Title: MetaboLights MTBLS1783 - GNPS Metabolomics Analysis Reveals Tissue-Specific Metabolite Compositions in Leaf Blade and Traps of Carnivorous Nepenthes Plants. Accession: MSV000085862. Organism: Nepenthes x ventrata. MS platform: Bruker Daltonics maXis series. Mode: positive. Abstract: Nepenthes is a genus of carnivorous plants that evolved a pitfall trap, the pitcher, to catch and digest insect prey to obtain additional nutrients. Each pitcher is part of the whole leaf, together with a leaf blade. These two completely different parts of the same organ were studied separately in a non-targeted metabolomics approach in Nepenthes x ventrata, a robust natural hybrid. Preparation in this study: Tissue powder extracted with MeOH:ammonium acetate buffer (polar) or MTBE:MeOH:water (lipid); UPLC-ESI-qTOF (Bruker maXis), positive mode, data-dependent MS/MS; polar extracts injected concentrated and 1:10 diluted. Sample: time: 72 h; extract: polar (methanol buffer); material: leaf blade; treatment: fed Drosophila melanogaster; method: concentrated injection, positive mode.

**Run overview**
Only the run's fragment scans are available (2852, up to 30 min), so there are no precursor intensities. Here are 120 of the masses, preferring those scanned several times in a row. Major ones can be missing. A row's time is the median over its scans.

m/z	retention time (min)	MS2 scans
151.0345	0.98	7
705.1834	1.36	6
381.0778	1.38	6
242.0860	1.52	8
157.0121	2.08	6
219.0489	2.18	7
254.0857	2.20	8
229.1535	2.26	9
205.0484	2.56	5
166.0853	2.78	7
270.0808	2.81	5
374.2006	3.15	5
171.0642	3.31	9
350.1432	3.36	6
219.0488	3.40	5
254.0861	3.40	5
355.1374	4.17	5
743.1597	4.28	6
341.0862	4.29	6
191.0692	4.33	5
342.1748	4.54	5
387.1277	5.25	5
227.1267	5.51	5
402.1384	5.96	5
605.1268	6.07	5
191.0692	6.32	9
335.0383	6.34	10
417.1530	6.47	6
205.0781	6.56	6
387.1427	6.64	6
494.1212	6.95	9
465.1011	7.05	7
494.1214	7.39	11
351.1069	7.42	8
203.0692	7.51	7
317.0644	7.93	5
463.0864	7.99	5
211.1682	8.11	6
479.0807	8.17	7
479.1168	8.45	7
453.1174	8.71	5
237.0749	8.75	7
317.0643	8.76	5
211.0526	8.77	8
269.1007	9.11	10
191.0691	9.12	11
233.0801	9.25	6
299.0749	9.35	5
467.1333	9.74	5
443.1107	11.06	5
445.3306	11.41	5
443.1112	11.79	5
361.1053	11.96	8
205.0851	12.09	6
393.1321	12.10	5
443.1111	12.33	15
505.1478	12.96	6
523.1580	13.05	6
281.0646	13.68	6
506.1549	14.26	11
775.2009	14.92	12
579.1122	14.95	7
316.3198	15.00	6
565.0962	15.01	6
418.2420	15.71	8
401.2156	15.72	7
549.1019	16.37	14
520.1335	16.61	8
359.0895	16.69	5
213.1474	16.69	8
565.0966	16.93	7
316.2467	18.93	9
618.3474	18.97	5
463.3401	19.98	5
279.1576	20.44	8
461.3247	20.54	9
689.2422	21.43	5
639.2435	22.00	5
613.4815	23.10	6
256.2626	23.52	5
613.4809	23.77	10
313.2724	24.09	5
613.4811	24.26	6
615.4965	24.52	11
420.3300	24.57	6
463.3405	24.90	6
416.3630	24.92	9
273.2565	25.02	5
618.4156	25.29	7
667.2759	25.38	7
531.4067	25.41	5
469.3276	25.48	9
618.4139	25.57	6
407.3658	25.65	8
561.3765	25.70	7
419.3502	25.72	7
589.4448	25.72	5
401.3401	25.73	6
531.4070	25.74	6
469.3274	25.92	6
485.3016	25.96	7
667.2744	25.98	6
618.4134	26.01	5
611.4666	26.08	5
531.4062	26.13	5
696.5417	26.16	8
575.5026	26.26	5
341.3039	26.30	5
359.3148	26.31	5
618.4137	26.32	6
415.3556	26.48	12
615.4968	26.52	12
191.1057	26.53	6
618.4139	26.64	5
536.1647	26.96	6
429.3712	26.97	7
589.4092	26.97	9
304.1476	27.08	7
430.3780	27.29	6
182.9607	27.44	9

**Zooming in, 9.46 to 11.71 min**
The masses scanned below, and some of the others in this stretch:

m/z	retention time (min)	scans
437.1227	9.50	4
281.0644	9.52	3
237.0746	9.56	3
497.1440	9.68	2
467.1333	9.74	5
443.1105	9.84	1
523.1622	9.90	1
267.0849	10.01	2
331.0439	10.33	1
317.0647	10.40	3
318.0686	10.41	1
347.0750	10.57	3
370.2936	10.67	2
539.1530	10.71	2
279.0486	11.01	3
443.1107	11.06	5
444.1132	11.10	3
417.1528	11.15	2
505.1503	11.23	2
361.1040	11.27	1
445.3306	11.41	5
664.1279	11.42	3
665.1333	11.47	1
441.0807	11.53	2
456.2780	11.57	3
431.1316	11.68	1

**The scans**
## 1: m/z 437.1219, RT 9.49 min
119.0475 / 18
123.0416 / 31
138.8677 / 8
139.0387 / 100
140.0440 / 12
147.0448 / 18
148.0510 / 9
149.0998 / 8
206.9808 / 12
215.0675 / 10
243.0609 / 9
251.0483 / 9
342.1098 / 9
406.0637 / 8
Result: Likely formula C24H20O8 ([M+H]+, ion C24H21O8+). A better scan would help confirm this. Confidence 0.75.
Assigned peaks:
- 139.0387 C7H7O3+

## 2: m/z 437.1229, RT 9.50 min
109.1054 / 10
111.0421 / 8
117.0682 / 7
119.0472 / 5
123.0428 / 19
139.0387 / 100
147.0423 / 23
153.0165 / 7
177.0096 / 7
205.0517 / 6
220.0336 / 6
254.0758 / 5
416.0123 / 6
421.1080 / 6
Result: Likely formula C24H20O8 ([M+H]+, ion C24H21O8+). A better scan would help confirm this. Confidence 0.75.
Assigned peaks:
- 123.0428 C7H7O2+
- 139.0387 C7H7O3+

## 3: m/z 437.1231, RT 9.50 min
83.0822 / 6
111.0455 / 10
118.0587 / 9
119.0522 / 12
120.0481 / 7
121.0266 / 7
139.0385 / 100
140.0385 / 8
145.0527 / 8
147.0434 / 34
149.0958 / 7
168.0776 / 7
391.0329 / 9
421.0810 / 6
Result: Likely formula C24H20O8 ([M+H]+, ion C24H21O8+). A better scan would help confirm this. Confidence 0.75.
Assigned peaks:
- 139.0385 C7H7O3+
- 147.0434 C9H7O2+
- 149.0958 C10H13O+

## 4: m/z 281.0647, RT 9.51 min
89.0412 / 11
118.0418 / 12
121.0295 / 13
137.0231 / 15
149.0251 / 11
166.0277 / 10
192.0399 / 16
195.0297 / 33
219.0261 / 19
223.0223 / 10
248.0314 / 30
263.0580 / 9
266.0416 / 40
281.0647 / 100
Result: Tentative composition C13H13O7+.

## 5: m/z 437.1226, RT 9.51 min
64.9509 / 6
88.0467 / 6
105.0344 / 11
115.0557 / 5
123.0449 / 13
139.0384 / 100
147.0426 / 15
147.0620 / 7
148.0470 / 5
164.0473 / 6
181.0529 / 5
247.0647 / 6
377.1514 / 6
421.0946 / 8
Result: Likely formula C24H20O8 ([M+H]+, ion C24H21O8+). A better scan would help confirm this. Confidence 0.75.
Assigned peaks:
- 139.0384 C7H7O3+

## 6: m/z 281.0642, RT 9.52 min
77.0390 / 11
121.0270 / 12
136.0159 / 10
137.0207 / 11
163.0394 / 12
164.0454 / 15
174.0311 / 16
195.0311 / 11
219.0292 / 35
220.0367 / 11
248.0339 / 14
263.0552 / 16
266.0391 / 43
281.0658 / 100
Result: Tentative composition C13H13O7+. A better scan would help confirm this.

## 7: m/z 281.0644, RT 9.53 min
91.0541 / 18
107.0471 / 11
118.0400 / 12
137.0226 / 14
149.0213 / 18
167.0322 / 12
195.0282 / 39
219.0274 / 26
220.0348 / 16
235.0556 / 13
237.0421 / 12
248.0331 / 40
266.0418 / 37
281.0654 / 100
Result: Tentative composition C13H13O7+. A better scan would help confirm this.

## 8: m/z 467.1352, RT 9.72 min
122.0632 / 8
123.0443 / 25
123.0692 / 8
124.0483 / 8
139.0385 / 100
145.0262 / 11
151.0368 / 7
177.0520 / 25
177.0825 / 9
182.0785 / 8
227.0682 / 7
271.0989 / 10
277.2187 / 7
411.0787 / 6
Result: Fragments with one fitting formula: 123.0443 C7H7O2+. Ranked ion formulas (unconfirmed): C23H23N4O5S+, score 0.12. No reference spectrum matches.

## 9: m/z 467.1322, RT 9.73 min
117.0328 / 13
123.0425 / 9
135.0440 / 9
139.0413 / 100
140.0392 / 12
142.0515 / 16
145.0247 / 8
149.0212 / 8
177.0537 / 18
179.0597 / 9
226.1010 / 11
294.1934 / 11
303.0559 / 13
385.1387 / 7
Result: Tentative composition C25H23O9+. A better scan would help confirm this. Much of the strong signal is not assigned to this ion.

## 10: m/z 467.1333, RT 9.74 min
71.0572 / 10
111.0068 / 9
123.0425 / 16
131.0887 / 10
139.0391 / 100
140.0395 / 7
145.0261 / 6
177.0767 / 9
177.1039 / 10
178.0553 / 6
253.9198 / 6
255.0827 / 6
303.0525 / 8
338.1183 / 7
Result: Tentative composition C25H23O9+. A better scan would help confirm this. Confidence 0.79.
Assigned peaks:
- 111.0068 C5H3O3+
- 139.0391 C7H7O3+

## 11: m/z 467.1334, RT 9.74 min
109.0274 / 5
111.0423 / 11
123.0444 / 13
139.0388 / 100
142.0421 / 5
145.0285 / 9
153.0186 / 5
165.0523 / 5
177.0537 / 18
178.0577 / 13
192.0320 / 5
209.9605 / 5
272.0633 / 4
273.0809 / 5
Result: Tentative composition C25H23O9+. A better scan would help confirm this. Confidence 0.79.
Assigned peaks:
- 109.0274 C6H5O2+
- 123.0444 C7H7O2+
- 139.0388 C7H7O3+
- 145.0285 C9H5O2+
- 153.0186 C7H5O4+
- 177.0537 C10H9O3+

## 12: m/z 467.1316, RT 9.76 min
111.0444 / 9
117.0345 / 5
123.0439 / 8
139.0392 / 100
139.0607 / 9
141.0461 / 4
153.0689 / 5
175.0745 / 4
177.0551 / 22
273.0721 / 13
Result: [M+H]+ of C25H22O9, probably COc1cc(C=CC(=O)OC2Cc3c(O)cc(O)cc3OC2c2ccc(O)c(O)c2)ccc1O. Confidence 0.72.
Chance of each structure for C25H22O9 [M+H]+:
- 72% COc1cc(C=CC(=O)OC2Cc3c(O)cc(O)cc3OC2c2ccc(O)c(O)c2)ccc1O
- 28% none of these
Assigned peaks:
- 111.0444 C6H7O2+ (piece *c1ccc(O)c(O)c1)
- 123.0439 C7H7O2+ (piece *c1ccc(O)c(OC)c1)
- 139.0392 C7H7O3+
- 139.0607 C4H11O5+
- 153.0689 C12H9+
- 175.0745 C11H11O2+
- 177.0551 C10H9O3+ feruloyl acylium

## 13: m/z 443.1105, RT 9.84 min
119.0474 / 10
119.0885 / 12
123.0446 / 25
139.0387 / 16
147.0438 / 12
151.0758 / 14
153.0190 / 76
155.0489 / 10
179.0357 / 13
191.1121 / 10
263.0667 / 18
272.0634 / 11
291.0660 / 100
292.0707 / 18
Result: Fragments with one fitting formula: 151.0758 C9H11O2+, 123.0446 C7H7O2+. Formula: undetermined. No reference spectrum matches.

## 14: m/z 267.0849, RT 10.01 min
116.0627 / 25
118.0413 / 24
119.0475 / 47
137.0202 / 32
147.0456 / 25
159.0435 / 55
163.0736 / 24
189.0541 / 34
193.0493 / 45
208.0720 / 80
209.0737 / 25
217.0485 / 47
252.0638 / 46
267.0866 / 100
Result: Tentative composition C13H15O6+. Confidence 0.69.
Assigned peaks:
- 116.0627 C9H8+•
- 118.0413 C8H6O+•
- 159.0435 C10H7O2+ (C3H8O4 lost)
- 189.0541 C11H9O3+ (C2H6O3 lost)
- 193.0493 C10H9O4+ (C3H6O2 lost)
- 208.0720 C11H12O4+•
- 217.0485 C12H9O4+
- 252.0638 C12H12O6+•
- 267.0866 precursor

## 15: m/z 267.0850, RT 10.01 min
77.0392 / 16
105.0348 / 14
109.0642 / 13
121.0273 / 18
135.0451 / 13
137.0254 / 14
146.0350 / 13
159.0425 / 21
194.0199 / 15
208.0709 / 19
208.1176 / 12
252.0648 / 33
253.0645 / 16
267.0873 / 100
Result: Precursor loses C6H10O4 to 121.0273. Fragments with one fitting formula: 77.0392 C6H5+. Formula: undetermined. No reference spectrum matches.

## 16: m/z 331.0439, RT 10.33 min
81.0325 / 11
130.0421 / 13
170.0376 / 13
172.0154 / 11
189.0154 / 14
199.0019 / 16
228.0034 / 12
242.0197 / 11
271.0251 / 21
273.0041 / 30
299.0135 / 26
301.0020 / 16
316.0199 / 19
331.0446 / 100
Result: Tentative composition C16H11O8+.

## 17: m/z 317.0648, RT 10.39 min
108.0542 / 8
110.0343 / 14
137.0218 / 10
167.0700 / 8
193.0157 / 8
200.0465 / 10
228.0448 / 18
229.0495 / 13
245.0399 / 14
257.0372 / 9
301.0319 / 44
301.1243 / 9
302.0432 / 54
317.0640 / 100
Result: The ion is C16H13O7+.

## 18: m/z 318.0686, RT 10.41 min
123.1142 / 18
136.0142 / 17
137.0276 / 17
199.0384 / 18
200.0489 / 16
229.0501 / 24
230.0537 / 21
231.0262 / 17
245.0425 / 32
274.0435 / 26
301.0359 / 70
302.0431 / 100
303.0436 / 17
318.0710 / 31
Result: Tentative composition C16H13O7+. The selected precursor is its M+1 isotope peak.

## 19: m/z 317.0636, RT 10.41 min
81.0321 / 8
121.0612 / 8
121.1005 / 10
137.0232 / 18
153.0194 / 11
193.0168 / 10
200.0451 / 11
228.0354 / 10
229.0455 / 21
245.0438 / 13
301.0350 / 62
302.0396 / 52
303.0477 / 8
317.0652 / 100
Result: The ion is C16H13O7+. Confidence 1.00.
Assigned peaks:
- 137.0232 C7H5O3+ (C9H8O4 lost)
- 200.0451 C12H8O3+•
- 245.0438 C13H9O5+ (C3H4O2 lost)
- 301.0350 C15H9O7+ (CH4 lost)
- 302.0396 C15H10O7+•
- 303.0477 C15H11O7+ (CH2 lost)
- 317.0652 precursor

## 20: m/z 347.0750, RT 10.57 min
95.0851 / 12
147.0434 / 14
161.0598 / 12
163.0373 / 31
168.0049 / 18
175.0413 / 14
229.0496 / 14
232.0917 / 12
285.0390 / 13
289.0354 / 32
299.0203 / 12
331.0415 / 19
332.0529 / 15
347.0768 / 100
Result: Likely formula C17H14O8 ([M+H]+, ion C17H15O8+).

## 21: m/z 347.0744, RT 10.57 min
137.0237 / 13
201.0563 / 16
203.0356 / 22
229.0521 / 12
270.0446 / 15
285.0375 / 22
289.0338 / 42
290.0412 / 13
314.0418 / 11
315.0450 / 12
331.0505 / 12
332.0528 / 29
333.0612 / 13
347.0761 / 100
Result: [M+H]+ of C17H14O8; a weak lead is Axillarin, COc1c(O)cc2oc(-c3ccc(O)c(O)c3)c(OC)c(=O)c2c1O or something close to it.

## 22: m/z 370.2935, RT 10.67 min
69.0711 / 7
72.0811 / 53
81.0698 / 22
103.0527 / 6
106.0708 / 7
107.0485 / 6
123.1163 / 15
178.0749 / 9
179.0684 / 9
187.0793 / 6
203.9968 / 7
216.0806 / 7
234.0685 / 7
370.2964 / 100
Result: The ion is C21H40NO4+. Confidence 0.99.
Assigned peaks:
- 72.0811 C4H10N+
- 81.0698 C6H9+
- 107.0485 C7H7O+
- 123.1163 C9H15+
- 370.2964 precursor

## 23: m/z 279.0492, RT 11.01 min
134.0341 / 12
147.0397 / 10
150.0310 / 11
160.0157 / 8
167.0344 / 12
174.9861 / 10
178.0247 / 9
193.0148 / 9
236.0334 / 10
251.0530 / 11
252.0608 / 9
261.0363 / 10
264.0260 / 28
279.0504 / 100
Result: Tentative composition C13H11O7+.

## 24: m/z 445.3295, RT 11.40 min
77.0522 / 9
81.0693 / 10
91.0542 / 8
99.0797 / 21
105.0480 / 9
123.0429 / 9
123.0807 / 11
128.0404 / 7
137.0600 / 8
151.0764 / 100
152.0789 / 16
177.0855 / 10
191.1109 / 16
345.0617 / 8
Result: The ion is C28H45O4+.

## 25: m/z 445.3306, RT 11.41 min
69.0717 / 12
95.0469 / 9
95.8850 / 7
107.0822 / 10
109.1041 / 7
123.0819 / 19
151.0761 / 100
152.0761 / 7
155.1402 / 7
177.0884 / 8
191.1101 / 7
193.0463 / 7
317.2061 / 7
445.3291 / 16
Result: The ion is C28H45O4+. A better scan would help confirm this.

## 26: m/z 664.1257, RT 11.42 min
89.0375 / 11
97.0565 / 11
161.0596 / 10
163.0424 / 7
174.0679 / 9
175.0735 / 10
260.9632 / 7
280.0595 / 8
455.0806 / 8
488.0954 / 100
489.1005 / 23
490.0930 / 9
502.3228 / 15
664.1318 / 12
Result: Precursor loses C6H8O6 to 488.0954. Formula: undetermined. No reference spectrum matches.

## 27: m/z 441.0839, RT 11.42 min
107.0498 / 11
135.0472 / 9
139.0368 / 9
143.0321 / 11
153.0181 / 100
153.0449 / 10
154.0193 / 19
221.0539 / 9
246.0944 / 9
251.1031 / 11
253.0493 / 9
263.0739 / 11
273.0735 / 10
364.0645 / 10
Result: Fragments with one fitting formula: 107.0498 C7H7O+. Ranked ion formulas (unconfirmed): C20H17N4O6S+, score 0.08. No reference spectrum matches.

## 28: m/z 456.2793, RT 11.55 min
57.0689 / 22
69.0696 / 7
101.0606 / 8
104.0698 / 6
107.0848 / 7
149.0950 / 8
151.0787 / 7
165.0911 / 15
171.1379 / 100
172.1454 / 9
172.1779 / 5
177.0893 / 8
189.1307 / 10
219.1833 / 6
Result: Fragments with one fitting formula: 171.1379 C10H19O2+, 107.0848 C8H11+, 104.0698 C4H10NO2+, 69.0696 C5H9+, 57.0689 C4H9+. Formula: undetermined. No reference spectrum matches.

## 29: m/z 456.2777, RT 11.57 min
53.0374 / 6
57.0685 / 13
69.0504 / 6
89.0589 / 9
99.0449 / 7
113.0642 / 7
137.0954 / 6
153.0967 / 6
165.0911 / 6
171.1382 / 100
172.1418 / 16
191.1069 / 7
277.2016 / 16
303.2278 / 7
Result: Fragments with one fitting formula: 171.1382 C10H19O2+, 89.0589 C4H9O2+. Formula: undetermined. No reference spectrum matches.

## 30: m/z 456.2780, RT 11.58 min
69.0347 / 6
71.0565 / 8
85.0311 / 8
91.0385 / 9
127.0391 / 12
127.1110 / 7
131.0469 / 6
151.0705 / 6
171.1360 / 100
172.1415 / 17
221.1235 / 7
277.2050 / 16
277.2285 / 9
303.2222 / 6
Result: Fragments with one fitting formula: 127.0391 C6H7O3+, 91.0385 C3H7O3+. Formula: undetermined. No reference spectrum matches.

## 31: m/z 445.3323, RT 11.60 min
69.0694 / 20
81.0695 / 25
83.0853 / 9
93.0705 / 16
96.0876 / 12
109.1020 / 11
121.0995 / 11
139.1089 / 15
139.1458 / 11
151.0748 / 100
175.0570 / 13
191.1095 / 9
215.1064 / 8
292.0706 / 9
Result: Fragments with one fitting formula: 93.0705 C7H9+, 83.0853 C6H11+, 81.0695 C6H9+, 69.0694 C5H9+. Ranked ion formulas (unconfirmed): C25H49O4S+, score 0.12. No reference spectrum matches.

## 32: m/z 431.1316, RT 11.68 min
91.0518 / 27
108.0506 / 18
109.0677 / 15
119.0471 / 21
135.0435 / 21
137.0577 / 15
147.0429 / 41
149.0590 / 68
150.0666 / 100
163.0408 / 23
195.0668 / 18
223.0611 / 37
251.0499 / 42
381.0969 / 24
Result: Tentative composition C22H23O9+.

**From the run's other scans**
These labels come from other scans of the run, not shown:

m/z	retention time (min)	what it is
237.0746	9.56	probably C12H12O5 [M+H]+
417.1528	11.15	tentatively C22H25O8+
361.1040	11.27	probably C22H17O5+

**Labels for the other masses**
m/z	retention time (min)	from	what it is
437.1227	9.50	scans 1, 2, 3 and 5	probably C24H20O8 [M+H]+
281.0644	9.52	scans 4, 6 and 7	tentatively C13H13O7+
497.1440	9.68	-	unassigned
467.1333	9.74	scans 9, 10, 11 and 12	likely COc1cc(C=CC(=O)OC2Cc3c(O)cc(O)cc3OC2c2ccc(O)c(O)c2)ccc1O, C25H22O9 [M+H]+
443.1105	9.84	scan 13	unassigned
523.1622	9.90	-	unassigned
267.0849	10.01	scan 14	tentatively C13H15O6+
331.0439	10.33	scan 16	tentatively C16H11O8+
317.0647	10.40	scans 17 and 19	probably C16H13O7+
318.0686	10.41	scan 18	perhaps an isotope peak of C16H13O7+
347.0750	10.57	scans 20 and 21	tentatively Axillarin or an isomer, C17H14O8 [M+H]+
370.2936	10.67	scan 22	C21H40NO4+
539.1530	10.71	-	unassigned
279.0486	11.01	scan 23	tentatively C13H11O7+
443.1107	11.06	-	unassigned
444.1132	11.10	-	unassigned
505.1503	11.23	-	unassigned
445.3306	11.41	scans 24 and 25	probably C28H45O4+
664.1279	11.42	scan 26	unassigned
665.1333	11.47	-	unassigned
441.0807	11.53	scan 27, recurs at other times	unassigned (perhaps background, or a peak's tail)
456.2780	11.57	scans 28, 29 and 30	unassigned
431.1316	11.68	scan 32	tentatively C22H23O9+